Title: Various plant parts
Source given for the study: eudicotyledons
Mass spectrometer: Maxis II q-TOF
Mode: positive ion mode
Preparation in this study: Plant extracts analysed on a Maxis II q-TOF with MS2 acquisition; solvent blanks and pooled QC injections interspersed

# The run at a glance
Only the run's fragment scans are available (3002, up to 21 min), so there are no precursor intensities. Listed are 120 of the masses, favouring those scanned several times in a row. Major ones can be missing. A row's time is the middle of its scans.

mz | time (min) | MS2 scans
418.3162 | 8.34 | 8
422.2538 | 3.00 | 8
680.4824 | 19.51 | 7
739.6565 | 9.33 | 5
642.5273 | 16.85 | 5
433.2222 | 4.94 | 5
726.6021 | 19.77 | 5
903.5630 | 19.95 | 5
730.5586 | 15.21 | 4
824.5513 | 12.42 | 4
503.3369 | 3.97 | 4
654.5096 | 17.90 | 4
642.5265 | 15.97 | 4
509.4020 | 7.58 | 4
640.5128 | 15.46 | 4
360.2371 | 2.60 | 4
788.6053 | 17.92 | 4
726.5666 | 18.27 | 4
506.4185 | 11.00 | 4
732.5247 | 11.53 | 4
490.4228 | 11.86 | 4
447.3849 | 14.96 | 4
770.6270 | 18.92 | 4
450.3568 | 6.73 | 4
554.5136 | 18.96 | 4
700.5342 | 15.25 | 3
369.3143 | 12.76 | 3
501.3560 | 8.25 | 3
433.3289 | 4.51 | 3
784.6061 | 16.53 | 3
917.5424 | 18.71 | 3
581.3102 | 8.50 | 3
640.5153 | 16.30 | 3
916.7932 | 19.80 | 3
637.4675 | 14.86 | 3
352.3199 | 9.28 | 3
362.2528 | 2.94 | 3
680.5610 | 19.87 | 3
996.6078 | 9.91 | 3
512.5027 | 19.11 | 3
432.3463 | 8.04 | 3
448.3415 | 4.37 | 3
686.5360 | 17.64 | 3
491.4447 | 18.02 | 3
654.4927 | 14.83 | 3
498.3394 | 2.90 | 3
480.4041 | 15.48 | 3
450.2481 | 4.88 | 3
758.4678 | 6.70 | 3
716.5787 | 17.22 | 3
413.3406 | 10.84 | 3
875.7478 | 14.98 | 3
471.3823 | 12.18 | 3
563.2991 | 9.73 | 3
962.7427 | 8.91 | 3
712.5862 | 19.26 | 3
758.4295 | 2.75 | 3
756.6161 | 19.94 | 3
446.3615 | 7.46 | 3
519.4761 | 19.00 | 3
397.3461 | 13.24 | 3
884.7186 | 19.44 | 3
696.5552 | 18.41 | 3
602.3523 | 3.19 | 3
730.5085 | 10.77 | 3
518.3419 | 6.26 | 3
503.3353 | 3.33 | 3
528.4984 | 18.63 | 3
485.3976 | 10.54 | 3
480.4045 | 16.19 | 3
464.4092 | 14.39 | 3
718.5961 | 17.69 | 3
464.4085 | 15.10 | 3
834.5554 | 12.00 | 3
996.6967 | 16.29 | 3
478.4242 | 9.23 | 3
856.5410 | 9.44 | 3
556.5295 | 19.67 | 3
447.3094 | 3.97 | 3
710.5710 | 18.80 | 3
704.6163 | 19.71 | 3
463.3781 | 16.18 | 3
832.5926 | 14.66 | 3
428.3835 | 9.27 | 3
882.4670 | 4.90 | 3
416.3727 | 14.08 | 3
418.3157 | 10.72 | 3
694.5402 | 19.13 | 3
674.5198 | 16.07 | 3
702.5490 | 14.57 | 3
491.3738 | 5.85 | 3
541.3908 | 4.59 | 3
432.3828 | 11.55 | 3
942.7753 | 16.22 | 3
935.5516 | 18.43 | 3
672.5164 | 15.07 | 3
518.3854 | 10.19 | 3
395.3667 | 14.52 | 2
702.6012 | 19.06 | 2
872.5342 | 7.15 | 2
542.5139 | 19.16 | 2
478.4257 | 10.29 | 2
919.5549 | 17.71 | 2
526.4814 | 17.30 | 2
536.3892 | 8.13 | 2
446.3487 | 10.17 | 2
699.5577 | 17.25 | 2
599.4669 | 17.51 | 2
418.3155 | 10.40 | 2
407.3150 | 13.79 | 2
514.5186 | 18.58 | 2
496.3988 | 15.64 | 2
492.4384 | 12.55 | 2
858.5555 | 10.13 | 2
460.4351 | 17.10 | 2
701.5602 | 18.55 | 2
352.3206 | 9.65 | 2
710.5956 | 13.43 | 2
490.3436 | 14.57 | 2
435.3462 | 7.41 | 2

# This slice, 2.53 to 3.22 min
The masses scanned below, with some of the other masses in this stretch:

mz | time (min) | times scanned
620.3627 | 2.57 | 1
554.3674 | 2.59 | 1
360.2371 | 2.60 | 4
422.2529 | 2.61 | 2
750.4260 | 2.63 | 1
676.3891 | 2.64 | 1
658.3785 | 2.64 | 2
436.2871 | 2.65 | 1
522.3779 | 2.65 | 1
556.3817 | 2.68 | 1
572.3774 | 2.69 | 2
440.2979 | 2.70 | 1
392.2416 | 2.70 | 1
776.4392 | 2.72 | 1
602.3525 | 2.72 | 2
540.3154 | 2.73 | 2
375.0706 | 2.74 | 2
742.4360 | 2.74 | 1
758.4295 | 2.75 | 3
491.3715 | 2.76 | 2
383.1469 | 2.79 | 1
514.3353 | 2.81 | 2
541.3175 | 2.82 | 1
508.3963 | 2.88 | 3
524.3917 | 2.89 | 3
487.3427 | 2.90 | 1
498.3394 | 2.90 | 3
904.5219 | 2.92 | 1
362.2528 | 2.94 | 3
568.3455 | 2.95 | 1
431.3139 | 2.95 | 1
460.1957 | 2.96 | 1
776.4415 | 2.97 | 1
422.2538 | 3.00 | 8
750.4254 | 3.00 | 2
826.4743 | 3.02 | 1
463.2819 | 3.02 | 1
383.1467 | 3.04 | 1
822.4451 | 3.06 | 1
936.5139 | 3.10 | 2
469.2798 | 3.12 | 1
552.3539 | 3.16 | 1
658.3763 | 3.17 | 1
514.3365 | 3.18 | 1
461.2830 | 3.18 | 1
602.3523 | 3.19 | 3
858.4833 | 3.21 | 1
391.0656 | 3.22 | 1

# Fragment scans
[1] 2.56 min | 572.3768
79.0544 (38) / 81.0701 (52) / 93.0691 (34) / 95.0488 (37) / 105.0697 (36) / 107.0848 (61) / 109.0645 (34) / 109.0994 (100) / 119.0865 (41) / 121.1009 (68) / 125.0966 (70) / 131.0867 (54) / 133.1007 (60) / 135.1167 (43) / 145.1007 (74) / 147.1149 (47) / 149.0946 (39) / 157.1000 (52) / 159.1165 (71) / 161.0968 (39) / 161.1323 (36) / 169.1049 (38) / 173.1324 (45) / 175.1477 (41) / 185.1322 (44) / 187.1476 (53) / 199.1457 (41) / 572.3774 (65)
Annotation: The ion is C30H54NO9+. (p = 0.99).
Peaks:
572.3774 = C30H54NO9+ (precursor)
199.1457 = C15H19+
187.1476 = C14H19+
185.1322 = C14H17+
173.1324 = C13H17+
161.0968 = C11H13O+
157.1000 = C12H13+
149.0946 = C10H13O+
145.1007 = C11H13+
131.0867 = C10H11+
125.0966 = C8H13O+
119.0865 = C9H11+
109.0994 = C8H13+
109.0645 = C7H9O+
107.0848 = C8H11+
105.0697 = C8H9+
95.0488 = C6H7O+
93.0691 = C7H9+
81.0701 = C6H9+
79.0544 = C6H7+

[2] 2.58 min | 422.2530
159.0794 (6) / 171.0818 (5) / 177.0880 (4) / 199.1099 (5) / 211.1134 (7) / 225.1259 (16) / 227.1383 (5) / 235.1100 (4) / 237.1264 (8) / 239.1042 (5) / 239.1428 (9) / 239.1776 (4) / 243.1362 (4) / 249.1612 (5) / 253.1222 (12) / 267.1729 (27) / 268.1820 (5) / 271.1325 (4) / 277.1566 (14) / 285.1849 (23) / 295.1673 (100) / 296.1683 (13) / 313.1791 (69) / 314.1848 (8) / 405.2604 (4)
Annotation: C23H36NO6+; most likely C23H32O6 as [M+NH4]+. No structure assigned. (p = 0.95).
Peaks:
313.1791 = C20H25O3+
295.1673 = C20H23O2+
285.1849 = C19H25O2+
277.1566 = C20H21O+
243.1362 = C16H19O2+
239.1776 = C18H23+
225.1259 = C16H17O+
211.1134 = C15H15O+
199.1099 = C14H15O+
171.0818 = C12H11O+
159.0794 = C11H11O+
Candidates for C23H32O6 [M+NH4]+, with the chance of each:
Heptemerone C, COC1C(=O)C2(O)c3occ4c3C(C)(CCC4OC(C)=O)CCC2(C)C1C(C)C, p=12%
not listed, p=88%

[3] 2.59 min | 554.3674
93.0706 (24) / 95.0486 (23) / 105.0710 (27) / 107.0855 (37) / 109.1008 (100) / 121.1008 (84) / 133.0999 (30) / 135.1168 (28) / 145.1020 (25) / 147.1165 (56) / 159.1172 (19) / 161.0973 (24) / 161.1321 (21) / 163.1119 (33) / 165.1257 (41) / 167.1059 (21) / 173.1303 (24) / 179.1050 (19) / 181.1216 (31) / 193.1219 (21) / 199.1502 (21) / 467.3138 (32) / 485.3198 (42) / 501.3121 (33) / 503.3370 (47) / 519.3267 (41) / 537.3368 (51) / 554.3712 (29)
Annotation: C30H52NO8+; most likely C30H48O8 as [M+NH4]+. No structure assigned. (p = 0.93).
Peaks:
554.3712 = C30H52NO8+ (precursor)
537.3368 = C30H49O8+ (loss of NH3)
519.3267 = C30H47O7+ (loss of H2O + NH3)
193.1219 = C12H17O2+
181.1216 = C11H17O2+
179.1050 = C11H15O2+
173.1303 = C13H17+
167.1059 = C10H15O2+
165.1257 = C11H17O+
163.1119 = C11H15O+
161.0973 = C11H13O+
145.1020 = C11H13+
109.1008 = C8H13+
107.0855 = C8H11+
105.0710 = C8H9+
95.0486 = C6H7O+
93.0706 = C7H9+

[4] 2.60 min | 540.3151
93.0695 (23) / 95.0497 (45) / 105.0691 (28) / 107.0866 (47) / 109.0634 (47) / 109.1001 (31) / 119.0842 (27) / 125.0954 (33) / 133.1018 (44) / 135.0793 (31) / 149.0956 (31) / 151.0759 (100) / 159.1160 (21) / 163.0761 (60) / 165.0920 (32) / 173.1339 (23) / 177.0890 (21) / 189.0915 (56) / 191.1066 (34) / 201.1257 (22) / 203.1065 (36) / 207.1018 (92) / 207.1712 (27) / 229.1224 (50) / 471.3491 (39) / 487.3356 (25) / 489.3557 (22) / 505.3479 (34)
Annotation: C28H46NO9+; most likely C28H42O9 as [M+NH4]+. No structure assigned. (p = 0.94).
Peaks:
229.1224 = C15H17O2+
207.1018 = C12H15O3+
203.1065 = C13H15O2+
201.1257 = C14H17O+
191.1066 = C12H15O2+
189.0915 = C12H13O2+
177.0890 = C11H13O2+
173.1339 = C13H17+
165.0920 = C10H13O2+
163.0761 = C10H11O2+
151.0759 = C9H11O2+
149.0956 = C10H13O+
135.0793 = C9H11O+
125.0954 = C8H13O+
119.0842 = C9H11+
109.1001 = C8H13+
109.0634 = C7H9O+
107.0866 = C8H11+
105.0691 = C8H9+
95.0497 = C6H7O+
93.0695 = C7H9+

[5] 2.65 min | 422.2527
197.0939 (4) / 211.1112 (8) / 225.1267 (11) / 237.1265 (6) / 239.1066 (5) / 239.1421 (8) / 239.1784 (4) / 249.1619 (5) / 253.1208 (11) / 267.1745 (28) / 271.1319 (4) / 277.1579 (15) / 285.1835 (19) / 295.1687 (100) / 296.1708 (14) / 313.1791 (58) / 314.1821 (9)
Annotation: C23H36NO6+; most likely C23H32O6 as [M+NH4]+. No structure assigned. (p = 0.96).
Peaks:
313.1791 = C20H25O3+
295.1687 = C20H23O2+
285.1835 = C19H25O2+
277.1579 = C20H21O+
239.1784 = C18H23+
225.1267 = C16H17O+
211.1112 = C15H15O+
197.0939 = C14H13O+
Candidates for C23H32O6 [M+NH4]+, with the chance of each:
Heptemerone C, COC1C(=O)C2(O)c3occ4c3C(C)(CCC4OC(C)=O)CCC2(C)C1C(C)C, p=12%
not listed, p=88%

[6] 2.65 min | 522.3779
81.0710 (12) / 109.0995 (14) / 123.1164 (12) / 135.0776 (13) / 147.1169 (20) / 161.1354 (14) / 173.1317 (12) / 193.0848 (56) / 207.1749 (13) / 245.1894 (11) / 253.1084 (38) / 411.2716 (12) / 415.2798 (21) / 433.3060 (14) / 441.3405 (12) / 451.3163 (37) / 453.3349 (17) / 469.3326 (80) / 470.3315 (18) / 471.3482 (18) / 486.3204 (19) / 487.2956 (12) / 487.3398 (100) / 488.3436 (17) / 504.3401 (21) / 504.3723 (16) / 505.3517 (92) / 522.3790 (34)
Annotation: Ion formula probably C30H52NO6+. (p = 0.80).
Peaks:
522.3790 = C30H52NO6+ (precursor)
505.3517 = C30H49O6+ (loss of NH3)
504.3723 = C30H50NO5+ (loss of H2O)
487.3398 = C30H47O5+ (loss of H2O + NH3)
469.3326 = C30H45O4+ (loss of 2 H2O + NH3)
451.3163 = C30H43O3+
441.3405 = C29H45O3+
433.3060 = C30H41O2+
411.2716 = C23H39O6+
253.1084 = C13H17O5+
245.1894 = C17H25O+
207.1749 = C14H23O+
193.0848 = C11H13O3+
173.1317 = C13H17+
109.0995 = C8H13+
81.0710 = C6H9+

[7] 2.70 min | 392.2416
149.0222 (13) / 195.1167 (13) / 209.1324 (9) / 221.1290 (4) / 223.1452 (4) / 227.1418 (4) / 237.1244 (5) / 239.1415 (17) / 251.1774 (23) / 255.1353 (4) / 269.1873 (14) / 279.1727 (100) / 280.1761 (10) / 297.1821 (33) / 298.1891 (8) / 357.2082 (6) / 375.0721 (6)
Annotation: C22H34NO5+; most likely C22H30O5 as [M+NH4]+. No structure assigned. (p = 0.96). Likely class: Prenol lipids.
Peaks:
357.2082 = C22H29O4+ (loss of H2O + NH3)
297.1821 = C20H25O2+
279.1727 = C20H23O+
269.1873 = C19H25O+
251.1774 = C19H23+
227.1418 = C16H19O+
209.1324 = C16H17+
195.1167 = C15H15+
149.0222 = C8H5O3+

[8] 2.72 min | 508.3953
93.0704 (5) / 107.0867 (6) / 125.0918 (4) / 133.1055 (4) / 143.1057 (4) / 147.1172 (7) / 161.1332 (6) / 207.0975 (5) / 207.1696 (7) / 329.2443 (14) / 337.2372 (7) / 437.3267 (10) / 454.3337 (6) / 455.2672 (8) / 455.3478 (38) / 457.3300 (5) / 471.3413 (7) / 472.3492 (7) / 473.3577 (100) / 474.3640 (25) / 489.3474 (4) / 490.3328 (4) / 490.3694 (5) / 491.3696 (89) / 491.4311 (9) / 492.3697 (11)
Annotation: C30H54NO5+; most likely C30H50O5 as [M+NH4]+. No structure assigned. (p = 0.92).
Peaks:
492.3697 = C29H50NO5+ (loss of CH4)
491.3696 = C30H51O5+ (loss of NH3)
473.3577 = C30H49O4+ (loss of H2O + NH3)
455.3478 = C30H47O3+ (loss of 2 H2O + NH3)
437.3267 = C26H45O5+ (loss of C4H9N)
337.2372 = C20H33O4+
143.1057 = C8H15O2+
107.0867 = C8H11+
93.0704 = C7H9+

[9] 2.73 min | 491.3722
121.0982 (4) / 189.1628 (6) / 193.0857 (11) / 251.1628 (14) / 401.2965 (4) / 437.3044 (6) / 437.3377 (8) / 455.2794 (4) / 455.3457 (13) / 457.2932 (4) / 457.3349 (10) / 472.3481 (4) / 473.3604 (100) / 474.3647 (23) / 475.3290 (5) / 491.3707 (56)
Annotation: Ion formula probably C30H51O5+. (p = 0.81).
Peaks:
491.3707 = C30H51O5+ (precursor)
473.3604 = C30H49O4+ (loss of H2O)
457.3349 = C29H45O4+
455.3457 = C30H47O3+ (loss of 2 H2O)
437.3377 = C30H45O2+ (loss of 3 H2O)
251.1628 = C15H23O3+
193.0857 = C11H13O3+
189.1628 = C14H21+

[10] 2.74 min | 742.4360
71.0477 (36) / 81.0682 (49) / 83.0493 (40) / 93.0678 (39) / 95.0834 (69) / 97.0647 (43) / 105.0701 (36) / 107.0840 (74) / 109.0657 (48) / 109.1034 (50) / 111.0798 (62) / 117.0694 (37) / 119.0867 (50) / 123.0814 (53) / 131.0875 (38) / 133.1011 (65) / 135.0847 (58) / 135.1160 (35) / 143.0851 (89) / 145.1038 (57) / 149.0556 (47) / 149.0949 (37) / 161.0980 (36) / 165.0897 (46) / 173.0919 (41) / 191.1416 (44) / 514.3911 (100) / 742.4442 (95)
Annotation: The ion is C38H64NO13+. (p = 0.98).
Peaks:
742.4442 = C38H64NO13+ (precursor)
514.3911 = C32H52NO4+
191.1416 = C13H19O+
165.0897 = C10H13O2+
149.0949 = C10H13O+
143.0851 = C11H11+
123.0814 = C8H11O+
119.0867 = C9H11+
117.0694 = C9H9+
111.0798 = C7H11O+
109.0657 = C7H9O+
107.0840 = C8H11+
105.0701 = C8H9+
97.0647 = C6H9O+
95.0834 = C7H11+
93.0678 = C7H9+
83.0493 = C5H7O+
81.0682 = C6H9+
71.0477 = C4H7O+

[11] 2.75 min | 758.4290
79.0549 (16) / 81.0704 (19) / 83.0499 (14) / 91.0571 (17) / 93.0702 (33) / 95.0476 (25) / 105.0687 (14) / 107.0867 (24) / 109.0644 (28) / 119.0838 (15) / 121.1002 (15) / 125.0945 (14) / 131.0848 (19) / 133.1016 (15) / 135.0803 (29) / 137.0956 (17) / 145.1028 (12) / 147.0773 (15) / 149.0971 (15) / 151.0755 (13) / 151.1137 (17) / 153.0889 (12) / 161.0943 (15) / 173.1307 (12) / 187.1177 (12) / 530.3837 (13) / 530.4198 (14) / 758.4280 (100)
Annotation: Ion formula probably C38H64NO14+. This scan alone may not settle the call. (p = 0.76).
Peaks:
758.4280 = C38H64NO14+ (precursor)
530.4198 = C33H56NO4+
530.3837 = C32H52NO5+
173.1307 = C13H17+
161.0943 = C11H13O+
153.0889 = C9H13O2+
151.0755 = C9H11O2+
149.0971 = C10H13O+
137.0956 = C9H13O+
135.0803 = C9H11O+
131.0848 = C10H11+
125.0945 = C8H13O+
119.0838 = C9H11+
109.0644 = C7H9O+
107.0867 = C8H11+
105.0687 = C8H9+
95.0476 = C6H7O+
93.0702 = C7H9+
83.0499 = C5H7O+
81.0704 = C6H9+
79.0549 = C6H7+

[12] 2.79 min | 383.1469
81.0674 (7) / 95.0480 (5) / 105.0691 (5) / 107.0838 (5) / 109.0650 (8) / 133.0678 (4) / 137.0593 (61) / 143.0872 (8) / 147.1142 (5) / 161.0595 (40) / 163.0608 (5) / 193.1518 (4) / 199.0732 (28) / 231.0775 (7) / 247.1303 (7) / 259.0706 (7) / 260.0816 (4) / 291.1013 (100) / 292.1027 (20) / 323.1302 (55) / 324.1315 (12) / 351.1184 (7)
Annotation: The ion is C22H23O6+. (p = 0.99). Likely class: 2-arylbenzofuran flavonoids.
Peaks:
351.1184 = C21H19O5+ (loss of CH4O)
323.1302 = C20H19O4+ (loss of C2H4O2)
291.1013 = C19H15O3+ (loss of C3H8O3)
247.1303 = C15H19O3+
231.0775 = C17H11O+
199.0732 = C13H11O2+
163.0608 = C6H11O5+
161.0595 = C10H9O2+
137.0593 = C8H9O2+
109.0650 = C7H9O+
107.0838 = C8H11+
105.0691 = C8H9+
95.0480 = C6H7O+

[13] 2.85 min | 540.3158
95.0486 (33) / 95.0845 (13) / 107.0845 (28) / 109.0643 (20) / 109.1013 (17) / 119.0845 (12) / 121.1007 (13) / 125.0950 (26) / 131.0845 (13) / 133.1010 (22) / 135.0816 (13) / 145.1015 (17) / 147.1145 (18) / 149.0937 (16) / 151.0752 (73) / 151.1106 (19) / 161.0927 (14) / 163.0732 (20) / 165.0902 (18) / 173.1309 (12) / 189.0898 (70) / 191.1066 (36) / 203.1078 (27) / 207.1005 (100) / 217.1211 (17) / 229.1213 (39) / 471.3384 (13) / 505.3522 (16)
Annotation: C28H46NO9+; most likely C28H42O9 as [M+NH4]+. No structure assigned. (p = 0.95).
Peaks:
229.1213 = C15H17O2+
217.1211 = C14H17O2+
207.1005 = C12H15O3+
203.1078 = C13H15O2+
191.1066 = C12H15O2+
189.0898 = C12H13O2+
173.1309 = C13H17+
165.0902 = C10H13O2+
163.0732 = C10H11O2+
151.1106 = C10H15O+
151.0752 = C9H11O2+
145.1015 = C11H13+
135.0816 = C9H11O+
131.0845 = C10H11+
125.0950 = C8H13O+
119.0845 = C9H11+
109.1013 = C8H13+
109.0643 = C7H9O+
107.0845 = C8H11+
95.0845 = C7H11+
95.0486 = C6H7O+

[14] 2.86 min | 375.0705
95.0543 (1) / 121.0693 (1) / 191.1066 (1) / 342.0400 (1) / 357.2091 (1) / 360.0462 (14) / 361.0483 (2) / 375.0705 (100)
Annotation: C18H15O9+; most likely C18H14O9 as [M+H]+. No structure assigned. (p = 0.96)

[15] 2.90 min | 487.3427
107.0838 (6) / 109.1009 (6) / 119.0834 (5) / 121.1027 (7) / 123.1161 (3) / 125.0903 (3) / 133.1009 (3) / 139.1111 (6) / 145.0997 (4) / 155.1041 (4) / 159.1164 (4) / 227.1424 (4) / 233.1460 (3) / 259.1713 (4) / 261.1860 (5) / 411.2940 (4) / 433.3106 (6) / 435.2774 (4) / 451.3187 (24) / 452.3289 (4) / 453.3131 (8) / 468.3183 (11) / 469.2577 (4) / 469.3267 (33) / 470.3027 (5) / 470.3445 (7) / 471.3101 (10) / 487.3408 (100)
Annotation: The ion is C30H47O5+. (p = 0.94).
Peaks:
487.3408 = C30H47O5+ (precursor)
471.3101 = C29H43O5+ (loss of CH4)
469.3267 = C30H45O4+ (loss of H2O)
451.3187 = C30H43O3+ (loss of 2 H2O)
433.3106 = C30H41O2+ (loss of 3 H2O)
261.1860 = C17H25O2+
259.1713 = C17H23O2+
227.1424 = C16H19O+
145.0997 = C11H13+
139.1111 = C9H15O+
119.0834 = C9H11+
109.1009 = C8H13+
107.0838 = C8H11+

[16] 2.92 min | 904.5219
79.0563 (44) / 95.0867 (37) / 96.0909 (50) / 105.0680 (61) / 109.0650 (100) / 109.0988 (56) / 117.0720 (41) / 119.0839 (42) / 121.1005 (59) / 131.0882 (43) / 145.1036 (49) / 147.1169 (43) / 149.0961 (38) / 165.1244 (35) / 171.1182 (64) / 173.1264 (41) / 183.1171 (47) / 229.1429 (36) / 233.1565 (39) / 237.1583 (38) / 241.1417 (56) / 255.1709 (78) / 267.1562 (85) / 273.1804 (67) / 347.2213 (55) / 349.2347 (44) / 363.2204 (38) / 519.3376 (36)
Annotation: Ion formula probably C49H78NO12S+. This scan alone may not settle the call. (p = 0.73).
Peaks:
519.3376 = C27H51O7S+
363.2204 = C18H35O5S+
349.2347 = C21H33O4+
267.1562 = C15H23O4+
255.1709 = C18H23O+
241.1417 = C13H21O4+
233.1565 = C12H25O2S+
229.1429 = C12H21O4+
183.1171 = C14H15+
149.0961 = C10H13O+
145.1036 = C8H17S+
131.0882 = C7H15S+
119.0839 = C9H11+
117.0720 = C6H13S+
109.0650 = C7H9O+
105.0680 = C8H9+
95.0867 = C7H11+

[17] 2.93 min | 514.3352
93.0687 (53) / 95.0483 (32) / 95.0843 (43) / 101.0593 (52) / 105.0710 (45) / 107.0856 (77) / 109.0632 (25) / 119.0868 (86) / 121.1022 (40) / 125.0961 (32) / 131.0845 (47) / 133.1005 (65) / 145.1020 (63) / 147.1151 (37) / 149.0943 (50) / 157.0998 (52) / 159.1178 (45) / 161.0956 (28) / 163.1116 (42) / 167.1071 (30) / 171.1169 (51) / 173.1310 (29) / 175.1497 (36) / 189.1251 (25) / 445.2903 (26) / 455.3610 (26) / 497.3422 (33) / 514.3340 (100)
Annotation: The ion is C27H48NO8+. (p = 0.99).
Peaks:
514.3340 = C27H48NO8+ (precursor)
189.1251 = C13H17O+
173.1310 = C13H17+
171.1169 = C13H15+
167.1071 = C10H15O2+
163.1116 = C11H15O+
161.0956 = C11H13O+
157.0998 = C12H13+
149.0943 = C10H13O+
145.1020 = C11H13+
131.0845 = C10H11+
125.0961 = C8H13O+
119.0868 = C9H11+
109.0632 = C7H9O+
107.0856 = C8H11+
105.0710 = C8H9+
101.0593 = C5H9O2+
95.0843 = C7H11+
95.0483 = C6H7O+
93.0687 = C7H9+

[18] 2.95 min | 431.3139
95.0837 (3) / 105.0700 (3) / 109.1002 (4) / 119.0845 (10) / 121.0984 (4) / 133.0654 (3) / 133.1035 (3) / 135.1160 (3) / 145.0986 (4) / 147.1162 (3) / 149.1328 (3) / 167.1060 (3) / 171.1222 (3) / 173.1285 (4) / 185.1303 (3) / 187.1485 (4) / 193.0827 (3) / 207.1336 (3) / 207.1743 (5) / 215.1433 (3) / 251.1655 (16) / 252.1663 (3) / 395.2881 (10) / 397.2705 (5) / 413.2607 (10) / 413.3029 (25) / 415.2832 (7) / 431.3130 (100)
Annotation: Ion formula probably C27H43O4+. (p = 0.84).
Peaks:
431.3130 = C27H43O4+ (precursor)
415.2832 = C26H39O4+ (loss of CH4)
413.3029 = C27H41O3+ (loss of H2O)
397.2705 = C26H37O3+
251.1655 = C15H23O3+
215.1433 = C15H19O+
207.1743 = C14H23O+
187.1485 = C14H19+
185.1303 = C14H17+
167.1060 = C10H15O2+
133.0654 = C9H9O+
119.0845 = C9H11+
109.1002 = C8H13+
105.0700 = C8H9+
95.0837 = C7H11+

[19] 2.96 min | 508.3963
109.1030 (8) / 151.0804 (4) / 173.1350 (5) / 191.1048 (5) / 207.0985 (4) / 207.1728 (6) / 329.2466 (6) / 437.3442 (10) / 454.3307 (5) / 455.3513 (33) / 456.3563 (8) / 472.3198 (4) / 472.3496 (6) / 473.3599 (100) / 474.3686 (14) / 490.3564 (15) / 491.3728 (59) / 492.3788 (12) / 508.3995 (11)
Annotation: Ion formula probably C30H54NO5+. This scan alone may not settle the call. (p = 0.72).
Peaks:
508.3995 = C30H54NO5+ (precursor)
491.3728 = C30H51O5+ (loss of NH3)
473.3599 = C30H49O4+ (loss of H2O + NH3)
455.3513 = C30H47O3+ (loss of 2 H2O + NH3)
437.3442 = C30H45O2+
207.1728 = C14H23O+
191.1048 = C12H15O2+

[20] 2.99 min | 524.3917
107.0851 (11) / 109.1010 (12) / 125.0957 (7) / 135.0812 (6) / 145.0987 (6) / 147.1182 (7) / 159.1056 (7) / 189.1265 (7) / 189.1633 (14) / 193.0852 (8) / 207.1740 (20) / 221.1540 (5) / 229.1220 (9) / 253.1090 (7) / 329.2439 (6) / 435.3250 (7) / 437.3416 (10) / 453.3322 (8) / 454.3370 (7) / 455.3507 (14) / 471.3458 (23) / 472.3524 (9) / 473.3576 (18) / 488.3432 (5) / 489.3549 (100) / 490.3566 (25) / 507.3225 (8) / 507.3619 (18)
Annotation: C30H54NO6+; most likely C30H50O6 as [M+NH4]+. No structure assigned. This scan alone may not settle the call. (p = 0.82).
Peaks:
507.3619 = C30H51O6+ (loss of NH3)
489.3549 = C30H49O5+ (loss of H2O + NH3)
471.3458 = C30H47O4+ (loss of 2 H2O + NH3)
453.3322 = C30H45O3+
435.3250 = C30H43O2+
229.1220 = C15H17O2+
221.1540 = C14H21O2+
207.1740 = C14H23O+
193.0852 = C11H13O3+
189.1633 = C14H21+
189.1265 = C13H17O+
135.0812 = C9H11O+
125.0957 = C8H13O+
109.1010 = C8H13+
107.0851 = C8H11+

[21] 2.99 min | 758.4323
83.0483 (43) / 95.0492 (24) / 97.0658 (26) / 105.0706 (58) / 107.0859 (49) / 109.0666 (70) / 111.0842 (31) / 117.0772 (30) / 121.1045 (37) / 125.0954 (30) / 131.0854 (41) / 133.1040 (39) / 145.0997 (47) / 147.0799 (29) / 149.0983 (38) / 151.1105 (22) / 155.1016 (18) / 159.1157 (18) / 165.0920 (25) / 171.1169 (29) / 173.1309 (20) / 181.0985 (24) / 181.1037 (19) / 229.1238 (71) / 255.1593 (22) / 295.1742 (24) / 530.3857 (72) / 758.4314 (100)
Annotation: Ion formula probably C38H64NO14+. (p = 0.57).
Peaks:
758.4314 = C38H64NO14+ (precursor)
530.3857 = C32H52NO5+
295.1742 = C13H27O7+
255.1593 = C14H23O4+
229.1238 = C15H17O2+
173.1309 = C13H17+
171.1169 = C13H15+
165.0920 = C10H13O2+
151.1105 = C10H15O+
147.0799 = C10H11O+
145.0997 = C11H13+
131.0854 = C10H11+
125.0954 = C8H13O+
107.0859 = C8H11+
105.0706 = C8H9+
97.0658 = C6H9O+
95.0492 = C6H7O+
83.0483 = C5H7O+

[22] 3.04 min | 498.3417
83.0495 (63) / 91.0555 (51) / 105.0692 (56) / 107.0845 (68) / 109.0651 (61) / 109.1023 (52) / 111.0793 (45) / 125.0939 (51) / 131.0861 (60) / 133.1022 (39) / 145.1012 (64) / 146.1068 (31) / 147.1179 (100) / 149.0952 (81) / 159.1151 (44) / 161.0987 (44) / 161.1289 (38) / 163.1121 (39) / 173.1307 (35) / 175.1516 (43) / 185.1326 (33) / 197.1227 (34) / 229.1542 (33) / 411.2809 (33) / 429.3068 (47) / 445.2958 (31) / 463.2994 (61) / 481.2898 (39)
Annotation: Candidate ion formulas, none certain: C27H48NO7+ 0.57. Assuming C27H48NO7+: fragments: 463.2994 C27H43O6+, 445.2958 C27H41O5+, 185.1326 C14H17+, 173.1307 C13H17+, 163.1121 C11H15O+, 149.0952 C10H13O+, 145.1012 C11H13+, 131.0861 C10H11+, 125.0939 C8H13O+, 111.0793 C7H11O+, 109.1023 C8H13+, 109.0651 C7H9O+, 107.0845 C8H11+, 105.0692 C8H9+, 91.0555 C7H7+, 83.0495 C5H7O+.

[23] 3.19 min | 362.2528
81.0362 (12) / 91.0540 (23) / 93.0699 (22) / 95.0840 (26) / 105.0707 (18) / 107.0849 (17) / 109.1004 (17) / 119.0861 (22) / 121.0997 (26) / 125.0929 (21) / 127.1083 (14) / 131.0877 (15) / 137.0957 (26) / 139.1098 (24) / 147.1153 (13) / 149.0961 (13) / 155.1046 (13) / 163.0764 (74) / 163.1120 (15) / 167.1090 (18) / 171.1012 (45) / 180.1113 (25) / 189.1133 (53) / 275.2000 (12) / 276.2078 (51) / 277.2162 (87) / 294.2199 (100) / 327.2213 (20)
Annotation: C18H36NO6+; most likely C18H32O6 as [M+NH4]+. No structure assigned. (p = 0.86).
Peaks:
189.1133 = C9H17O4+
171.1012 = C9H15O3+
163.1120 = C11H15O+
163.0764 = C10H11O2+
155.1046 = C9H15O2+
149.0961 = C10H13O+
139.1098 = C9H15O+
137.0957 = C9H13O+
119.0861 = C9H11+
109.1004 = C8H13+
107.0849 = C8H11+
105.0707 = C8H9+
95.0840 = C7H11+
93.0699 = C7H9+
91.0540 = C7H7+

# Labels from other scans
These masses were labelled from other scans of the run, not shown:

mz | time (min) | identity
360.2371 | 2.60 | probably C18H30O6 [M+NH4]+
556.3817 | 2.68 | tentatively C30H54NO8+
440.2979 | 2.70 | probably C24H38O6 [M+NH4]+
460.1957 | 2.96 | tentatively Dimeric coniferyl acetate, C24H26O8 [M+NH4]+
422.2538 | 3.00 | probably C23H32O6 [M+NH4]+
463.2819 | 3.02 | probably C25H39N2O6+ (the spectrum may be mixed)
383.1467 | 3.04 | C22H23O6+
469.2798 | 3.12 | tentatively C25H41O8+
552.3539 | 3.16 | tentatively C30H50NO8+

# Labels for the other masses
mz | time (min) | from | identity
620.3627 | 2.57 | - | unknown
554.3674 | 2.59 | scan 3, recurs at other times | probably C30H48O8 [M+NH4]+ (perhaps background, or a peak's tail)
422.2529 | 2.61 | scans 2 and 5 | probably C23H32O6 [M+NH4]+
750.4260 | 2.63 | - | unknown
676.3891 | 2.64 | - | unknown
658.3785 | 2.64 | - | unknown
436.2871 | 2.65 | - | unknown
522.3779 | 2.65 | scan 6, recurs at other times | tentatively C30H52NO6+ (perhaps background, or a peak's tail)
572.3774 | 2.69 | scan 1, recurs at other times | C30H54NO9+ (perhaps background, or a peak's tail)
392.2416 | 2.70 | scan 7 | probably C22H30O5 [M+NH4]+
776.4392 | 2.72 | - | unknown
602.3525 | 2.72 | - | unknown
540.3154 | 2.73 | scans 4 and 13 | probably C28H42O9 [M+NH4]+
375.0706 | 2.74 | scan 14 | probably C18H14O9 [M+H]+
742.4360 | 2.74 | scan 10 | C38H64NO13+
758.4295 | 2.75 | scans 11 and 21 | tentatively C38H64NO14+
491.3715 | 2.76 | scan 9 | tentatively C30H51O5+
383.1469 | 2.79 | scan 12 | C22H23O6+
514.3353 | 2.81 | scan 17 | C27H48NO8+
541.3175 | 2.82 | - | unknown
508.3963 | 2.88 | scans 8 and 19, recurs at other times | probably C30H50O5 [M+NH4]+ (perhaps background, or a peak's tail)
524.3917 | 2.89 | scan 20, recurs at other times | probably C30H50O6 [M+NH4]+ (perhaps background, or a peak's tail)
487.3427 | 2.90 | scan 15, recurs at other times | C30H47O5+ (perhaps background, or a peak's tail)
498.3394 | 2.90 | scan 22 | unknown
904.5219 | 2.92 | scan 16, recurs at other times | tentatively C49H78NO12S+ (perhaps background, or a peak's tail)
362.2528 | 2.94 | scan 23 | probably C18H32O6 [M+NH4]+
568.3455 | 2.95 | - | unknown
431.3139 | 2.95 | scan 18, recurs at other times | tentatively C27H43O4+ (perhaps background, or a peak's tail)
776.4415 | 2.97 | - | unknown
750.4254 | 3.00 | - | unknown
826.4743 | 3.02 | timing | probably [2M+NH4]+ of the molecule that gives 422.2538 (C23H32O6)
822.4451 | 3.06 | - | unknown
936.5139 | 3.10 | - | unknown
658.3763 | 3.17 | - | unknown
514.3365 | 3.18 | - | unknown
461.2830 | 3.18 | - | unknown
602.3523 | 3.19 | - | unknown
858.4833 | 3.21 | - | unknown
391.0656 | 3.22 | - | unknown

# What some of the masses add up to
- At 3.00 min, 2 masses probably come from one molecule, C23H32O6: 422.2538 [M+NH4]+ and 826.4743 [2M+NH4]+.